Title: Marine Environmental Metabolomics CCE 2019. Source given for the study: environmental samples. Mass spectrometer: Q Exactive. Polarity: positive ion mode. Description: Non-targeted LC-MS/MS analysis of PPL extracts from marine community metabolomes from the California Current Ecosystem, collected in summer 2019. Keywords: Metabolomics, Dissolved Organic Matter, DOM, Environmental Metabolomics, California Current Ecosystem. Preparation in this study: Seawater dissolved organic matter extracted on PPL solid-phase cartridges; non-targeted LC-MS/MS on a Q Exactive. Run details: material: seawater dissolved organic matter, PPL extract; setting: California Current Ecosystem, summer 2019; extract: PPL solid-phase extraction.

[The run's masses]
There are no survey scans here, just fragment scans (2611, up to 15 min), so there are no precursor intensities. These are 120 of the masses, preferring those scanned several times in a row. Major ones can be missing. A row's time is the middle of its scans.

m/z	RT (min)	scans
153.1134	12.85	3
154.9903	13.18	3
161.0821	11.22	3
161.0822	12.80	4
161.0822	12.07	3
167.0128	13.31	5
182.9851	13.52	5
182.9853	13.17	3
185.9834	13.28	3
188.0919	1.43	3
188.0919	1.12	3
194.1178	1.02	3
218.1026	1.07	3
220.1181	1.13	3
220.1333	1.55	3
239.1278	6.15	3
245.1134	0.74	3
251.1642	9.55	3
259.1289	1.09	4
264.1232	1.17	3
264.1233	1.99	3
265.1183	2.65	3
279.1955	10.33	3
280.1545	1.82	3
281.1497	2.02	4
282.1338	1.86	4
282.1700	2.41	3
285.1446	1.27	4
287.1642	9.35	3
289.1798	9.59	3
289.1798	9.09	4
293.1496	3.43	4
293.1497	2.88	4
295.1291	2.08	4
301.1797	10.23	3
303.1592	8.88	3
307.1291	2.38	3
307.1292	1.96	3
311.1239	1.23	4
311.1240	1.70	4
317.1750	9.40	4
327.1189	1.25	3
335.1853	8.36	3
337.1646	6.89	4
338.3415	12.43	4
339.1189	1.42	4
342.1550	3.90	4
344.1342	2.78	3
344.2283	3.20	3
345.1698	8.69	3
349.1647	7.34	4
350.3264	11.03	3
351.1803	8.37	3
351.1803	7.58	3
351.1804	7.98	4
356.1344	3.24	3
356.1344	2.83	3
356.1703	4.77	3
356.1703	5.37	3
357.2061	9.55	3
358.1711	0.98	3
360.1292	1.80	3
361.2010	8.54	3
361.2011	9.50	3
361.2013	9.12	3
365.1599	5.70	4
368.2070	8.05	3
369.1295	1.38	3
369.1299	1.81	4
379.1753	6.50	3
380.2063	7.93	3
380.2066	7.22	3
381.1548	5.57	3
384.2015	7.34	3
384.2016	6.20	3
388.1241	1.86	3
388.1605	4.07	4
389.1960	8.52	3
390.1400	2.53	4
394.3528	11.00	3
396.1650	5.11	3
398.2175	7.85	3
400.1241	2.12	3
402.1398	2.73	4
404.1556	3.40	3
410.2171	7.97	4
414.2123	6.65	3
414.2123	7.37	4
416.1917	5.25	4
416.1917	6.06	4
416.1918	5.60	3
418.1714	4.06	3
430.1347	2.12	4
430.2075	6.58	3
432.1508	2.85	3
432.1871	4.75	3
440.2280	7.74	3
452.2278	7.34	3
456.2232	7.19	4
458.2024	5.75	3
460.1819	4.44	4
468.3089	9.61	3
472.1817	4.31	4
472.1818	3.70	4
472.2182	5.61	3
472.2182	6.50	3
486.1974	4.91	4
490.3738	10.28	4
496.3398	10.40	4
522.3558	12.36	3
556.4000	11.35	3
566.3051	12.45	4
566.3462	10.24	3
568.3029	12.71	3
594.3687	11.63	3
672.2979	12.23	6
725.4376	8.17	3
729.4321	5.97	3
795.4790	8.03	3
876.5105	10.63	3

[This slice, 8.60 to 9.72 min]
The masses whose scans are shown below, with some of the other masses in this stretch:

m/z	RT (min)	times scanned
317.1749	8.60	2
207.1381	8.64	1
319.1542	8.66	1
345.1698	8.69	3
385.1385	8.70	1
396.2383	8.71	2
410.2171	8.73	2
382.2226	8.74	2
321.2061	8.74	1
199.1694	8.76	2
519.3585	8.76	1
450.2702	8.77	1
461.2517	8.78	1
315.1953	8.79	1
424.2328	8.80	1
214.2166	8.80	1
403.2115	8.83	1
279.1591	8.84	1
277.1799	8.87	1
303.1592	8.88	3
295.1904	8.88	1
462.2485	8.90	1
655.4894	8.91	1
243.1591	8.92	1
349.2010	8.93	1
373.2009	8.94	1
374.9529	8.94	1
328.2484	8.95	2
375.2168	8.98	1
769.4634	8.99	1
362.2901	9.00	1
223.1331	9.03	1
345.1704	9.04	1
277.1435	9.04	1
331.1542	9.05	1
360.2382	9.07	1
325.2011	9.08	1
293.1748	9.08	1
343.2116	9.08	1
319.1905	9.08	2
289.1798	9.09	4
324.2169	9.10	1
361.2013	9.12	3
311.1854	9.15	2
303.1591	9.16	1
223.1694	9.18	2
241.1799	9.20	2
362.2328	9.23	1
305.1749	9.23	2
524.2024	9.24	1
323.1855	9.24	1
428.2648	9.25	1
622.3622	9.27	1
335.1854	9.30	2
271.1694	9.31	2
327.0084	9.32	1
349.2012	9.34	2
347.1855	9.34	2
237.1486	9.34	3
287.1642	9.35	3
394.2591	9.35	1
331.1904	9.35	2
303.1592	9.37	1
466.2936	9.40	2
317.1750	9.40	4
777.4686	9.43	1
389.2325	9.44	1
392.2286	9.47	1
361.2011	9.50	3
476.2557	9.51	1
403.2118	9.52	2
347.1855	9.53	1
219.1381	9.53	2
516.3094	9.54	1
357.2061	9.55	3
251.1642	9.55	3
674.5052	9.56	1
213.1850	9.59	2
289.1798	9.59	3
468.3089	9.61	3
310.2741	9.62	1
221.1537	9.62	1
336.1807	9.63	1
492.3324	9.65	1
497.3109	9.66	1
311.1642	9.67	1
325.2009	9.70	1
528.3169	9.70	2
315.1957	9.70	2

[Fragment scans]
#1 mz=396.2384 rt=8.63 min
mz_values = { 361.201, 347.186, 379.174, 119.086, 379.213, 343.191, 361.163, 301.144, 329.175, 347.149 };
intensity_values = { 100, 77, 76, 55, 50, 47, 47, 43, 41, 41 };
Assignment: The ion is C21H34NO6+.
Peak assignments:
119.086: C9H11+
301.144: C18H21O4+
329.175: C20H25O4+
347.186: C20H27O5+
361.201: C21H29O5+
379.213: C21H31O6+

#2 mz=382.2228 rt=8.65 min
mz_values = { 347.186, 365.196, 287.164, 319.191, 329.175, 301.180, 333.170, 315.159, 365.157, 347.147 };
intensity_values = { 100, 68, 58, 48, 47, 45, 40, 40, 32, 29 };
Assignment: Ion C20H32NO6+, likely [M+NH4]+ of C20H28O6; structure open.
Peak assignments:
287.164: C18H23O3+
301.180: C19H25O3+
315.159: C19H23O4+
319.191: C19H27O4+
329.175: C20H25O4+
333.170: C19H25O5+
347.186: C20H27O5+
365.196: C20H29O6+

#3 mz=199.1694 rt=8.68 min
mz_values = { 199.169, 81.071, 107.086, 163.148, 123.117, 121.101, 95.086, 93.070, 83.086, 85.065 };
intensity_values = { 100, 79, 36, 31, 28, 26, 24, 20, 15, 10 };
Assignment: The ion is C12H23O2+.
Peak assignments:
81.071: C6H9+
83.086: C6H11+
85.065: C5H9O+
93.070: C7H9+
95.086: C7H11+
107.086: C8H11+
121.101: C9H13+
123.117: C9H15+
163.148: C12H19+
199.169: C12H23O2+ precursor

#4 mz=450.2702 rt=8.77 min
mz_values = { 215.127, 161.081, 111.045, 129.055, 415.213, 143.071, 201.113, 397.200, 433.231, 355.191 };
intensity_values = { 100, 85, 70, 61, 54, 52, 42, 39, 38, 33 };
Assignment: Ion C21H40NO9+, likely [M+NH4]+ of C21H36O9; structure open.
Peak assignments:
111.045: C6H7O2+
129.055: C6H9O3+
143.071: C7H11O3+
161.081: C7H13O4+
201.113: C10H17O4+

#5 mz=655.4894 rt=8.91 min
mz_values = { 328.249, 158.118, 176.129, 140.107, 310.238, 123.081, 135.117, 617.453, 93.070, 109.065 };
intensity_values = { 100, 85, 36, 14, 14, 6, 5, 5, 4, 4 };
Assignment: The ion is C36H67N2O8+.
Peak assignments:
93.070: C7H9+
109.065: C7H9O+
123.081: C8H11O+
135.117: C10H15+
140.107: C8H14NO+
158.118: C8H16NO2+
176.129: C8H18NO3+
310.238: C18H32NO3+
328.249: C18H34NO4+

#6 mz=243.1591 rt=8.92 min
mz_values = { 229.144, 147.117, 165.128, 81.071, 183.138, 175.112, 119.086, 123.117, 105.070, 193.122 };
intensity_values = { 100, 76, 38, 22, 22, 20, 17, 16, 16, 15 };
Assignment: Tentatively the lipid FA 12:2;O2 methyl ester (C13H22O4, [M+H]+).
Peak assignments:
81.071: C6H9+
105.070: C8H9+
119.086: C9H11+
123.117: C9H15+
147.117: C11H15+
165.128: C11H17O+
175.112: C12H15O+
183.138: C11H19O2+
193.122: C12H17O2+
229.144: C12H21O4+

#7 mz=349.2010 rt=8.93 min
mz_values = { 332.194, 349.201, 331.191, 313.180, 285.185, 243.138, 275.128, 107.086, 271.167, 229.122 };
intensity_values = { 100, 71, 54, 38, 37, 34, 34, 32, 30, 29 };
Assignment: Ion C20H29O5+, likely [M+H]+ of C20H28O5; structure open.
Peak assignments:
107.086: C8H11+
229.122: C15H17O2+
243.138: C16H19O2+
275.128: C16H19O4+
285.185: C19H25O2+
313.180: C20H25O3+
331.191: C20H27O4+
349.201: C20H29O5+ precursor

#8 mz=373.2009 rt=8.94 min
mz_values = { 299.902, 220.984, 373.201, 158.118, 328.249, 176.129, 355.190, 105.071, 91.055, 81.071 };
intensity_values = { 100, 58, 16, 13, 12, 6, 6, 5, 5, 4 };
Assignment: Best ion formula, uncertain: C22H29O5+. Some main peaks are unassigned, so the spectrum may be mixed.

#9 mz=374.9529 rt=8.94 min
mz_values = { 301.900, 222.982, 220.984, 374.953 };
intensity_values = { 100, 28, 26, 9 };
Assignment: Best ion formula, uncertain: C13H15Br2N2O+. What was isolated is the M+2 isotope of that ion.

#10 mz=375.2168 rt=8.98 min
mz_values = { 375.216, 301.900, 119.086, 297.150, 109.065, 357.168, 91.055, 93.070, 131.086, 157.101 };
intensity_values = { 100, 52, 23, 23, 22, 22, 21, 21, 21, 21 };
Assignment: The ion is C22H31O5+. A better scan would help confirm this.
Peak assignments:
91.055: C7H7+
93.070: C7H9+
109.065: C7H9O+
119.086: C9H11+
131.086: C10H11+
157.101: C12H13+
297.150: C19H21O3+
375.216: C22H31O5+ precursor

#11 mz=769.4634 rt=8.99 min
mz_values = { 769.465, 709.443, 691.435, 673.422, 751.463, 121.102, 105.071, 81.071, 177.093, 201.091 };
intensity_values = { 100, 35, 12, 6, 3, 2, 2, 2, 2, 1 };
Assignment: Precursor loses C2H4O2 to 709.443. Small ions: 121.102 C9H13+.

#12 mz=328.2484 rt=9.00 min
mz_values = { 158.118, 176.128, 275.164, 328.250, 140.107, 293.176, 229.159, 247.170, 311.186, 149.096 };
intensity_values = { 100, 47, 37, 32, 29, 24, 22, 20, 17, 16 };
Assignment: Likely CC(C)CC1NC(=O)CCCCCCCC(C)OC(=O)CC1O or a close isomer (C18H33NO4, [M+H]+).
Peak assignments:
140.107: C8H14NO+
149.096: C10H13O+
158.118: C8H16NO2+
176.128: C8H18NO3+
229.159: C16H21O+
247.170: C16H23O2+
328.250: C18H34NO4+ precursor

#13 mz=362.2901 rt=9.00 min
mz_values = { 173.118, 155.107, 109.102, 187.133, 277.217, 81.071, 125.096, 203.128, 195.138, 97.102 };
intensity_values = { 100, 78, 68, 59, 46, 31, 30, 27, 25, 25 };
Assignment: Ion C19H40NO5+, likely [M+NH4]+ of C19H36O5; structure open.
Peak assignments:
81.071: C6H9+
97.102: C7H13+
109.102: C8H13+
125.096: C8H13O+
155.107: C9H15O2+
173.118: C9H17O3+
187.133: C10H19O3+
195.138: C12H19O2+
203.128: C10H19O4+
277.217: C18H29O2+

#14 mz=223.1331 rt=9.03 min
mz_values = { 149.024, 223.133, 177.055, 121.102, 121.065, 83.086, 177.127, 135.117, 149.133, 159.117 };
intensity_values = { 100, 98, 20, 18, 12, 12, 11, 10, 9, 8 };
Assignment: The ion is C13H19O3+. May be an in-source fragment.

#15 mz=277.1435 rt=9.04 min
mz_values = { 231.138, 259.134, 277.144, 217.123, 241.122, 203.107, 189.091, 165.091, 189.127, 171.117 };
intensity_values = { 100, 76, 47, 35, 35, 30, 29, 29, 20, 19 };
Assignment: Ion C16H21O4+, likely [M+H]+ of C16H20O4; structure open.
Peak assignments:
165.091: C10H13O2+
171.117: C13H15+
189.091: C12H13O2+
189.127: C13H17O+
203.107: C13H15O2+
217.123: C14H17O2+
231.138: C15H19O2+
241.122: C16H17O2+
259.134: C16H19O3+
277.144: C16H21O4+ precursor
Possible structures (probability):
0.21 CC1=C(C)C(=O)C(CCC2(C)CCC(=O)O2)=C(C)C1=O as [M+H]+
0.16 CC(=CCC1=C(C)C(=O)C(C)=C(C)C1=O)CCC(=O)O as [M+H]+
0.07 Tocopheronic acid, CC1=C(C)C(=O)C(CCC(C)(O)CCC(=O)O)=C(C)C1=O as [M+H-H2O]+
0.56 none of these

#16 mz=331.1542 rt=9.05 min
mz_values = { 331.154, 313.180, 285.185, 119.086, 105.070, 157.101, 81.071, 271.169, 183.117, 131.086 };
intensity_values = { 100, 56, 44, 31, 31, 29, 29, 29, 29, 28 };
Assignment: The ion is C19H23O5+. A better scan would help confirm this.
Peak assignments:
81.071: C6H9+
105.070: C8H9+
119.086: C9H11+
131.086: C10H11+
157.101: C12H13+
183.117: C14H15+
331.154: C19H23O5+ precursor
Possible structures for C19H22O5 [M+H]+ (probability):
0.07 (-)2 -epi-5-Deoxy-strigol, CC1=CC(OC=C2C(=O)OC3C4=C(CCCC4(C)C)CC23)OC1=O
0.03 Ineleganolide, C=C(C)C1CC(=O)C2C3OC4(C)CC5OC(=O)C(C2C1)C5C4C3=O
0.03 CC12CCC3C(C(=O)C4OC45C(=O)CCCC35C=O)C1CCC2=O
0.87 none of these

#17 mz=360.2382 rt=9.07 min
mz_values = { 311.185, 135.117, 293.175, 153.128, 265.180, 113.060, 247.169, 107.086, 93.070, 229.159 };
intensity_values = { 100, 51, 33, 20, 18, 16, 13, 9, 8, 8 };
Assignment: Ion C18H34NO6+, likely [M+NH4]+ of C18H30O6; structure open.

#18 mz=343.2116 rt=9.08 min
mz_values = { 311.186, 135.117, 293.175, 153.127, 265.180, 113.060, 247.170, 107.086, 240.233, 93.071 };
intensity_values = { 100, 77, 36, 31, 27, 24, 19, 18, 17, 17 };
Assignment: Comes out with scan 17, and the two masses fit one molecule, C18H30O6, as [M+NH4]+ there and [M+H]+ here. So this ion is probably C18H31O6+.
Peak assignments:
93.071: C7H9+
107.086: C8H11+
113.060: C6H9O2+
135.117: C10H15+
153.127: C10H17O+
247.170: C16H23O2+
265.180: C16H25O3+
293.175: C17H25O4+
311.186: C17H27O5+

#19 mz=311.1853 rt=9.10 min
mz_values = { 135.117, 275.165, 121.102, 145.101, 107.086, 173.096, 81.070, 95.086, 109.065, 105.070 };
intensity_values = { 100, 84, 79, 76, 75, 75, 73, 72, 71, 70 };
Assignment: Ion C17H27O5+, likely [M+H]+ of C17H26O5; structure open.
Peak assignments:
81.070: C6H9+
95.086: C7H11+
105.070: C8H9+
107.086: C8H11+
109.065: C7H9O+
121.102: C9H13+
135.117: C10H15+
275.165: C17H23O3+

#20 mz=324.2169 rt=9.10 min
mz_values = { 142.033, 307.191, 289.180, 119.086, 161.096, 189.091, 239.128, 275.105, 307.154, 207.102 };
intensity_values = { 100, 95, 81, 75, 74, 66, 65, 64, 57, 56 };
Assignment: The ion is C18H30NO4+.
Peak assignments:
119.086: C9H11+
161.096: C11H13O+
207.102: C12H15O3+
289.180: C18H25O3+

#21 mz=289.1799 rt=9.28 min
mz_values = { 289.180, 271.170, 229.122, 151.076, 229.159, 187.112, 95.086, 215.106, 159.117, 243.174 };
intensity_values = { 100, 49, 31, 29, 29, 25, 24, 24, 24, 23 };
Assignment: The ion is C18H25O3+.
Peak assignments:
95.086: C7H11+
151.076: C9H11O2+
159.117: C12H15+
187.112: C13H15O+
229.122: C15H17O2+
229.159: C16H21O+
243.174: C17H23O+
271.170: C18H23O2+
289.180: C18H25O3+ precursor

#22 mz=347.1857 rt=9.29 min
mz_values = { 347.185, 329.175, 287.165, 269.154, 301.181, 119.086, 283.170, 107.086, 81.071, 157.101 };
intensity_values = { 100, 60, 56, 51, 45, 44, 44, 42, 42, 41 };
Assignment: The ion is C20H27O5+.
Peak assignments:
81.071: C6H9+
107.086: C8H11+
119.086: C9H11+
157.101: C12H13+
269.154: C18H21O2+
283.170: C19H23O2+
287.165: C18H23O3+
301.181: C19H25O3+
329.175: C20H25O4+
347.185: C20H27O5+ precursor

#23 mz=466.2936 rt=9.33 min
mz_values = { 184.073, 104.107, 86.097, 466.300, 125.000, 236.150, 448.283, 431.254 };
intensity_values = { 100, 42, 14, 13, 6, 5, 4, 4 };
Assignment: Level 3: LPC 14:1 | C22H44NO7P | [M+H]+.
Peak assignments:
86.097: C5H12N+
104.107: C5H14NO+
125.000: C2H6O4P+
184.073: C5H15NO4P+
448.283: C22H43NO6P+
466.300: C22H45NO7P+ precursor

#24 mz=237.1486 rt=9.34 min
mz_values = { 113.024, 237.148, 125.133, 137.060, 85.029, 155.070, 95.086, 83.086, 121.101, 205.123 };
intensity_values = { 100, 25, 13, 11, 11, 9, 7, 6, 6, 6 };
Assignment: The ion is C14H21O3+.
Peak assignments:
83.086: C6H11+
85.029: C4H5O2+
95.086: C7H11+
113.024: C5H5O3+
121.101: C9H13+
125.133: C9H17+
137.060: C8H9O2+
155.070: C8H11O3+
205.123: C13H17O2+
237.148: C14H21O3+ precursor

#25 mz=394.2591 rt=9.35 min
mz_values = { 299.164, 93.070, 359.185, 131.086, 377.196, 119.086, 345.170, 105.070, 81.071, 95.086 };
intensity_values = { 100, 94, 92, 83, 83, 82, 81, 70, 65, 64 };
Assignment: Ion C22H36NO5+, likely [M+NH4]+ of C22H32O5; structure open.
Peak assignments:
81.071: C6H9+
93.070: C7H9+
95.086: C7H11+
105.070: C8H9+
119.086: C9H11+
131.086: C10H11+
299.164: C19H23O3+

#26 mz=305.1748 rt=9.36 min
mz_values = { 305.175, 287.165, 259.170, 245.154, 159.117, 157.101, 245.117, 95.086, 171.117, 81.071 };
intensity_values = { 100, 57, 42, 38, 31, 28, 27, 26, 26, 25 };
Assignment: The ion is C18H25O4+.
Peak assignments:
81.071: C6H9+
95.086: C7H11+
157.101: C12H13+
159.117: C12H15+
171.117: C13H15+
245.154: C16H21O2+
259.170: C17H23O2+
287.165: C18H23O3+
305.175: C18H25O4+ precursor

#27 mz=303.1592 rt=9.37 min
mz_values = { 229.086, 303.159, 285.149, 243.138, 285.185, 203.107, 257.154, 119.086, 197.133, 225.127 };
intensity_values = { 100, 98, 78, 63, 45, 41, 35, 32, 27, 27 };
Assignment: The ion is C18H23O4+.
Peak assignments:
119.086: C9H11+
197.133: C15H17+
203.107: C13H15O2+
225.127: C16H17O+
229.086: C14H13O3+
257.154: C17H21O2+
285.149: C18H21O3+
303.159: C18H23O4+ precursor

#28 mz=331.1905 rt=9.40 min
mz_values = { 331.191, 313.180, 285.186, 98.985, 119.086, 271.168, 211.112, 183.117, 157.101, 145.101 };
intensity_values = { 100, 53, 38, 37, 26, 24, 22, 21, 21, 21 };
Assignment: The ion is C20H27O4+.
Peak assignments:
119.086: C9H11+
157.101: C12H13+
183.117: C14H15+
211.112: C15H15O+
285.186: C19H25O2+
313.180: C20H25O3+
331.191: C20H27O4+ precursor

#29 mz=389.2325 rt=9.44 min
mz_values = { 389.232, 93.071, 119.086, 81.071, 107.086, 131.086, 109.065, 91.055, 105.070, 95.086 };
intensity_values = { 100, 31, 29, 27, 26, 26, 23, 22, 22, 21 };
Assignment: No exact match. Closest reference: Canrenoic acid, CC12CCC(=O)C=C1C=CC1C2CCC2(C)C1CCC2(O)CCC(=O)O ([M+H]+ 359.2217), shifted by +30.0106 (+CH2O). That gives C23H32O5 ([M+H]+). The formula is firmer than the structure.
Peak assignments:
81.071: C6H9+
91.055: C7H7+
93.071: C7H9+
95.086: C7H11+
105.070: C8H9+
107.086: C8H11+
109.065: C7H9O+
119.086: C9H11+
131.086: C10H11+
389.232: C23H33O5+ precursor

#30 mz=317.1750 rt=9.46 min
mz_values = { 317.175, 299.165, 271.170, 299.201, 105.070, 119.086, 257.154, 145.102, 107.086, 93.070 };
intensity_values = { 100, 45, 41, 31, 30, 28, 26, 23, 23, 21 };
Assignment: The ion is C19H25O4+.
Peak assignments:
93.070: C7H9+
105.070: C8H9+
107.086: C8H11+
119.086: C9H11+
257.154: C17H21O2+
271.170: C18H23O2+
299.165: C19H23O3+
317.175: C19H25O4+ precursor

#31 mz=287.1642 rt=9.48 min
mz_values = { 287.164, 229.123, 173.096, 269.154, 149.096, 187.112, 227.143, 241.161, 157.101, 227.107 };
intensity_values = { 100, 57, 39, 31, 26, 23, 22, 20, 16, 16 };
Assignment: The ion is C18H23O3+.
Peak assignments:
149.096: C10H13O+
157.101: C12H13+
173.096: C12H13O+
187.112: C13H15O+
227.107: C15H15O2+
229.123: C15H17O2+
269.154: C18H21O2+
287.164: C18H23O3+ precursor

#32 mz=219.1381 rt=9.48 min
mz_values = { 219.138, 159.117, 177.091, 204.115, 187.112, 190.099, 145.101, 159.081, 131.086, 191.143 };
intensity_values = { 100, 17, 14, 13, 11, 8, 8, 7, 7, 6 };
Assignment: The ion is C14H19O2+.
Peak assignments:
131.086: C10H11+
159.081: C11H11O+
159.117: C12H15+
177.091: C11H13O2+
187.112: C13H15O+
190.099: C12H14O2+•
191.143: C13H19O+
204.115: C13H16O2+•
219.138: C14H19O2+ precursor

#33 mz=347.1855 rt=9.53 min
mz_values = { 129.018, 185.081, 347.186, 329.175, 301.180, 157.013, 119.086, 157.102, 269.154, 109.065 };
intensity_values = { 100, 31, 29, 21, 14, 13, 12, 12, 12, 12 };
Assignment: The ion is C20H27O5+.
Peak assignments:
109.065: C7H9O+
119.086: C9H11+
129.018: C5H5O4+
157.013: C6H5O5+
157.102: C12H13+
185.081: C9H13O4+
269.154: C18H21O2+
301.180: C19H25O3+
329.175: C20H25O4+
347.186: C20H27O5+ precursor

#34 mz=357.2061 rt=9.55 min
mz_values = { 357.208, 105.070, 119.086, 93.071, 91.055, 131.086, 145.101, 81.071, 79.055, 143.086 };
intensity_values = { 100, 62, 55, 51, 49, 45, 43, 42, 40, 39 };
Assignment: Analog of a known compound (CC1=CC(=O)CC2C1CCC(C)C21COC(c2ccoc2)C1=O); mass difference +42.0470, +C3H6. Ion C22H29O4+, neutral C22H28O4. The scaffold is a hypothesis.
Peak assignments:
79.055: C6H7+
81.071: C6H9+
91.055: C7H7+
93.071: C7H9+
105.070: C8H9+
119.086: C9H11+
131.086: C10H11+
143.086: C11H11+
357.208: C22H29O4+ precursor

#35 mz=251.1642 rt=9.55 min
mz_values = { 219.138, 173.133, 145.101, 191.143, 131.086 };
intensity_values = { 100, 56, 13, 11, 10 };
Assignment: Ion C15H23O3+, likely [M+H]+ of C15H22O3; structure open.
Peak assignments:
131.086: C10H11+
173.133: C13H17+
191.143: C13H19O+
219.138: C14H19O2+
Possible structures for C15H22O3 [M+H]+ (probability):
0.06 C=C1C2CCC(C)(C)C1CCC(=O)C2C(=O)OC
0.04 3-(2-adamantyl)-2-(methoxymethyl)prop-2-enoic acid, COCC(=CC1C2CC3CC(C2)CC1C3)C(=O)O
0.90 none of these

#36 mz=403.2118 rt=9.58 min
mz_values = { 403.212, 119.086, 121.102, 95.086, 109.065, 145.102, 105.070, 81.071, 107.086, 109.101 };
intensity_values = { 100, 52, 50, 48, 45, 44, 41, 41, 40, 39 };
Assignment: The ion is C23H31O6+.
Peak assignments:
81.071: C6H9+
95.086: C7H11+
105.070: C8H9+
107.086: C8H11+
109.065: C7H9O+
109.101: C8H13+
119.086: C9H11+
121.102: C9H13+
403.212: C23H31O6+ precursor

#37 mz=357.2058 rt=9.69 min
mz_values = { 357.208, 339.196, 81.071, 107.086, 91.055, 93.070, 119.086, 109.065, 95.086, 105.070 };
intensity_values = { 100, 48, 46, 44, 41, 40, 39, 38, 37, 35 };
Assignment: Level 3: related to the [M+H]+ ion of Canrenoic acid, CC12CCC(=O)C=C1C=CC1C2CCC2(C)C1CCC2(O)CCC(=O)O, with -H2 (-2.0157 Da). Likely C22H28O4, observed as [M+H]+. The link is tentative.
Peak assignments:
81.071: C6H9+
91.055: C7H7+
93.070: C7H9+
95.086: C7H11+
105.070: C8H9+
107.086: C8H11+
109.065: C7H9O+
119.086: C9H11+
357.208: C22H29O4+ precursor

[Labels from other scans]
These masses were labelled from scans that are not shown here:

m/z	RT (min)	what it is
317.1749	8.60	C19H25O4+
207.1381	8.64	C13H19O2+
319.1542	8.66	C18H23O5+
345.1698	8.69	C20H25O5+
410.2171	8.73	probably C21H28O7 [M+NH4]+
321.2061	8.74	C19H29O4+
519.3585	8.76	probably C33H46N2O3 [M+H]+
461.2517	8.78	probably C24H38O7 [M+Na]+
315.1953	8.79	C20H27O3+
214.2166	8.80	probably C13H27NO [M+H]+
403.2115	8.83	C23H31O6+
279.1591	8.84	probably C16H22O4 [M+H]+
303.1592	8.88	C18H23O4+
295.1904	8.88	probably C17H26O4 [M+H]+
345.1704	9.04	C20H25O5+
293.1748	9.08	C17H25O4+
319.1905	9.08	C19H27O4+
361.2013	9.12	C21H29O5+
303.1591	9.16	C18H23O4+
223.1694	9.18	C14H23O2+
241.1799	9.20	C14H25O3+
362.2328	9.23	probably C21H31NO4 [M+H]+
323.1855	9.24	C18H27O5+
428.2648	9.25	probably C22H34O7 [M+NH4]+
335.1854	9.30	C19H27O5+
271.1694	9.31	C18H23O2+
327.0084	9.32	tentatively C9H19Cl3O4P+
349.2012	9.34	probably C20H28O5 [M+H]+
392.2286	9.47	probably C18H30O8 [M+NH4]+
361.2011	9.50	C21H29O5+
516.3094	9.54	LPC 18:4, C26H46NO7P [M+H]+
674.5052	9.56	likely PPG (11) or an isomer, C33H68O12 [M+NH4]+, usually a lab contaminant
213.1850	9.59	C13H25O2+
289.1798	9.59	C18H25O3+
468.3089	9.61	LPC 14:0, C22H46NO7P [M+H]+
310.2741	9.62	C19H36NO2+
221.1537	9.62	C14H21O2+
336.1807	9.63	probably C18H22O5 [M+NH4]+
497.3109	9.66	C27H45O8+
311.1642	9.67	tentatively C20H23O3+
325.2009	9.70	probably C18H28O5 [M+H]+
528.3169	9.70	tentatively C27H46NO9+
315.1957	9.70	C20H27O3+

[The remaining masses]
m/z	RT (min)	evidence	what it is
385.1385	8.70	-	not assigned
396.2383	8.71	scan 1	C21H34NO6+
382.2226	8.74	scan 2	probably C20H28O6 [M+NH4]+
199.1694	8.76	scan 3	C12H23O2+
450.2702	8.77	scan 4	probably C21H36O9 [M+NH4]+
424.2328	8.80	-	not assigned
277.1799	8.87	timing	probably [M+H-H2O]+ of the molecule that gives 295.1904 (C17H26O4)
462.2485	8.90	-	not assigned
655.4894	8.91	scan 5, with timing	probably [2M+H]+ of the molecule that gives 328.2484 (likely CC(C)CC1NC(=O)CCCCCCCC(C)OC(=O)CC1O or an isomer)
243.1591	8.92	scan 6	tentatively FA 12:2;O2 methyl ester, C13H22O4 [M+H]+
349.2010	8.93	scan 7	probably C20H28O5 [M+H]+
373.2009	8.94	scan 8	tentatively C22H29O5+ (the spectrum may be mixed)
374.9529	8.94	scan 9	perhaps an isotope peak of C13H15Br2N2O+
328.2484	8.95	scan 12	likely CC(C)CC1NC(=O)CCCCCCCC(C)OC(=O)CC1O or an isomer, C18H33NO4 [M+H]+
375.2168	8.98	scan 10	probably C22H31O5+
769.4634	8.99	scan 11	not assigned
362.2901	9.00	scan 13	probably C19H36O5 [M+NH4]+
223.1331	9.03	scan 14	probably C13H19O3+
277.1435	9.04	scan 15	probably C16H20O4 [M+H]+
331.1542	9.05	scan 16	probably C19H23O5+
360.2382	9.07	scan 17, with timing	probably [M+NH4]+ of the molecule that gives 343.2116 (C18H30O6)
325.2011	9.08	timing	probably [M+H-H2O]+ of the molecule that gives 343.2116 (C18H30O6)
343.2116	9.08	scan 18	probably C18H30O6 [M+H]+
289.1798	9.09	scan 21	C18H25O3+
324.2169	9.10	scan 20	C18H30NO4+
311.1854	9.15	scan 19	probably C17H26O5 [M+H]+
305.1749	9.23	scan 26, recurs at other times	C18H25O4+ (perhaps background, or a peak's tail)
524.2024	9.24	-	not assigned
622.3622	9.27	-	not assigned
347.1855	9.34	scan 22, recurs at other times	C20H27O5+ (perhaps background, or a peak's tail)
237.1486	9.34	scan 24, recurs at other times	C14H21O3+ (perhaps background, or a peak's tail)
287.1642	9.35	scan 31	C18H23O3+
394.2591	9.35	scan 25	probably C22H32O5 [M+NH4]+
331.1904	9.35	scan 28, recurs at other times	C20H27O4+ (perhaps background, or a peak's tail)
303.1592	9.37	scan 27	C18H23O4+
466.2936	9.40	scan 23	LPC 14:1, C22H44NO7P [M+H]+
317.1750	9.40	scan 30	C19H25O4+
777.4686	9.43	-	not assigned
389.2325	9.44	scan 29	probably C23H32O5 [M+H]+
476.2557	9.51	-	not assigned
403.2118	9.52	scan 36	C23H31O6+
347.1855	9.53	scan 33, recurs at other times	C20H27O5+ (perhaps background, or a peak's tail)
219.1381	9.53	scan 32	C14H19O2+
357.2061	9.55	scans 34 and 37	probably C22H28O4 [M+H]+
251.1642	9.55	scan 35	probably C15H22O3 [M+H]+
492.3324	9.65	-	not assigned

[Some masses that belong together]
- At 8.88 min, 2 masses probably come from one molecule, C17H26O4: 295.1904 [M+H]+ and 277.1799 [M+H-H2O]+.
- At 8.95 min, 2 masses probably come from one molecule, likely CC(C)CC1NC(=O)CCCCCCCC(C)OC(=O)CC1O or an isomer (C18H33NO4): 328.2484 [M+H]+ and 655.4894 [2M+H]+.
- At 9.08 min, 3 masses probably come from one molecule, C18H30O6: 343.2116 [M+H]+, 360.2382 [M+NH4]+ and 325.2011 [M+H-H2O]+.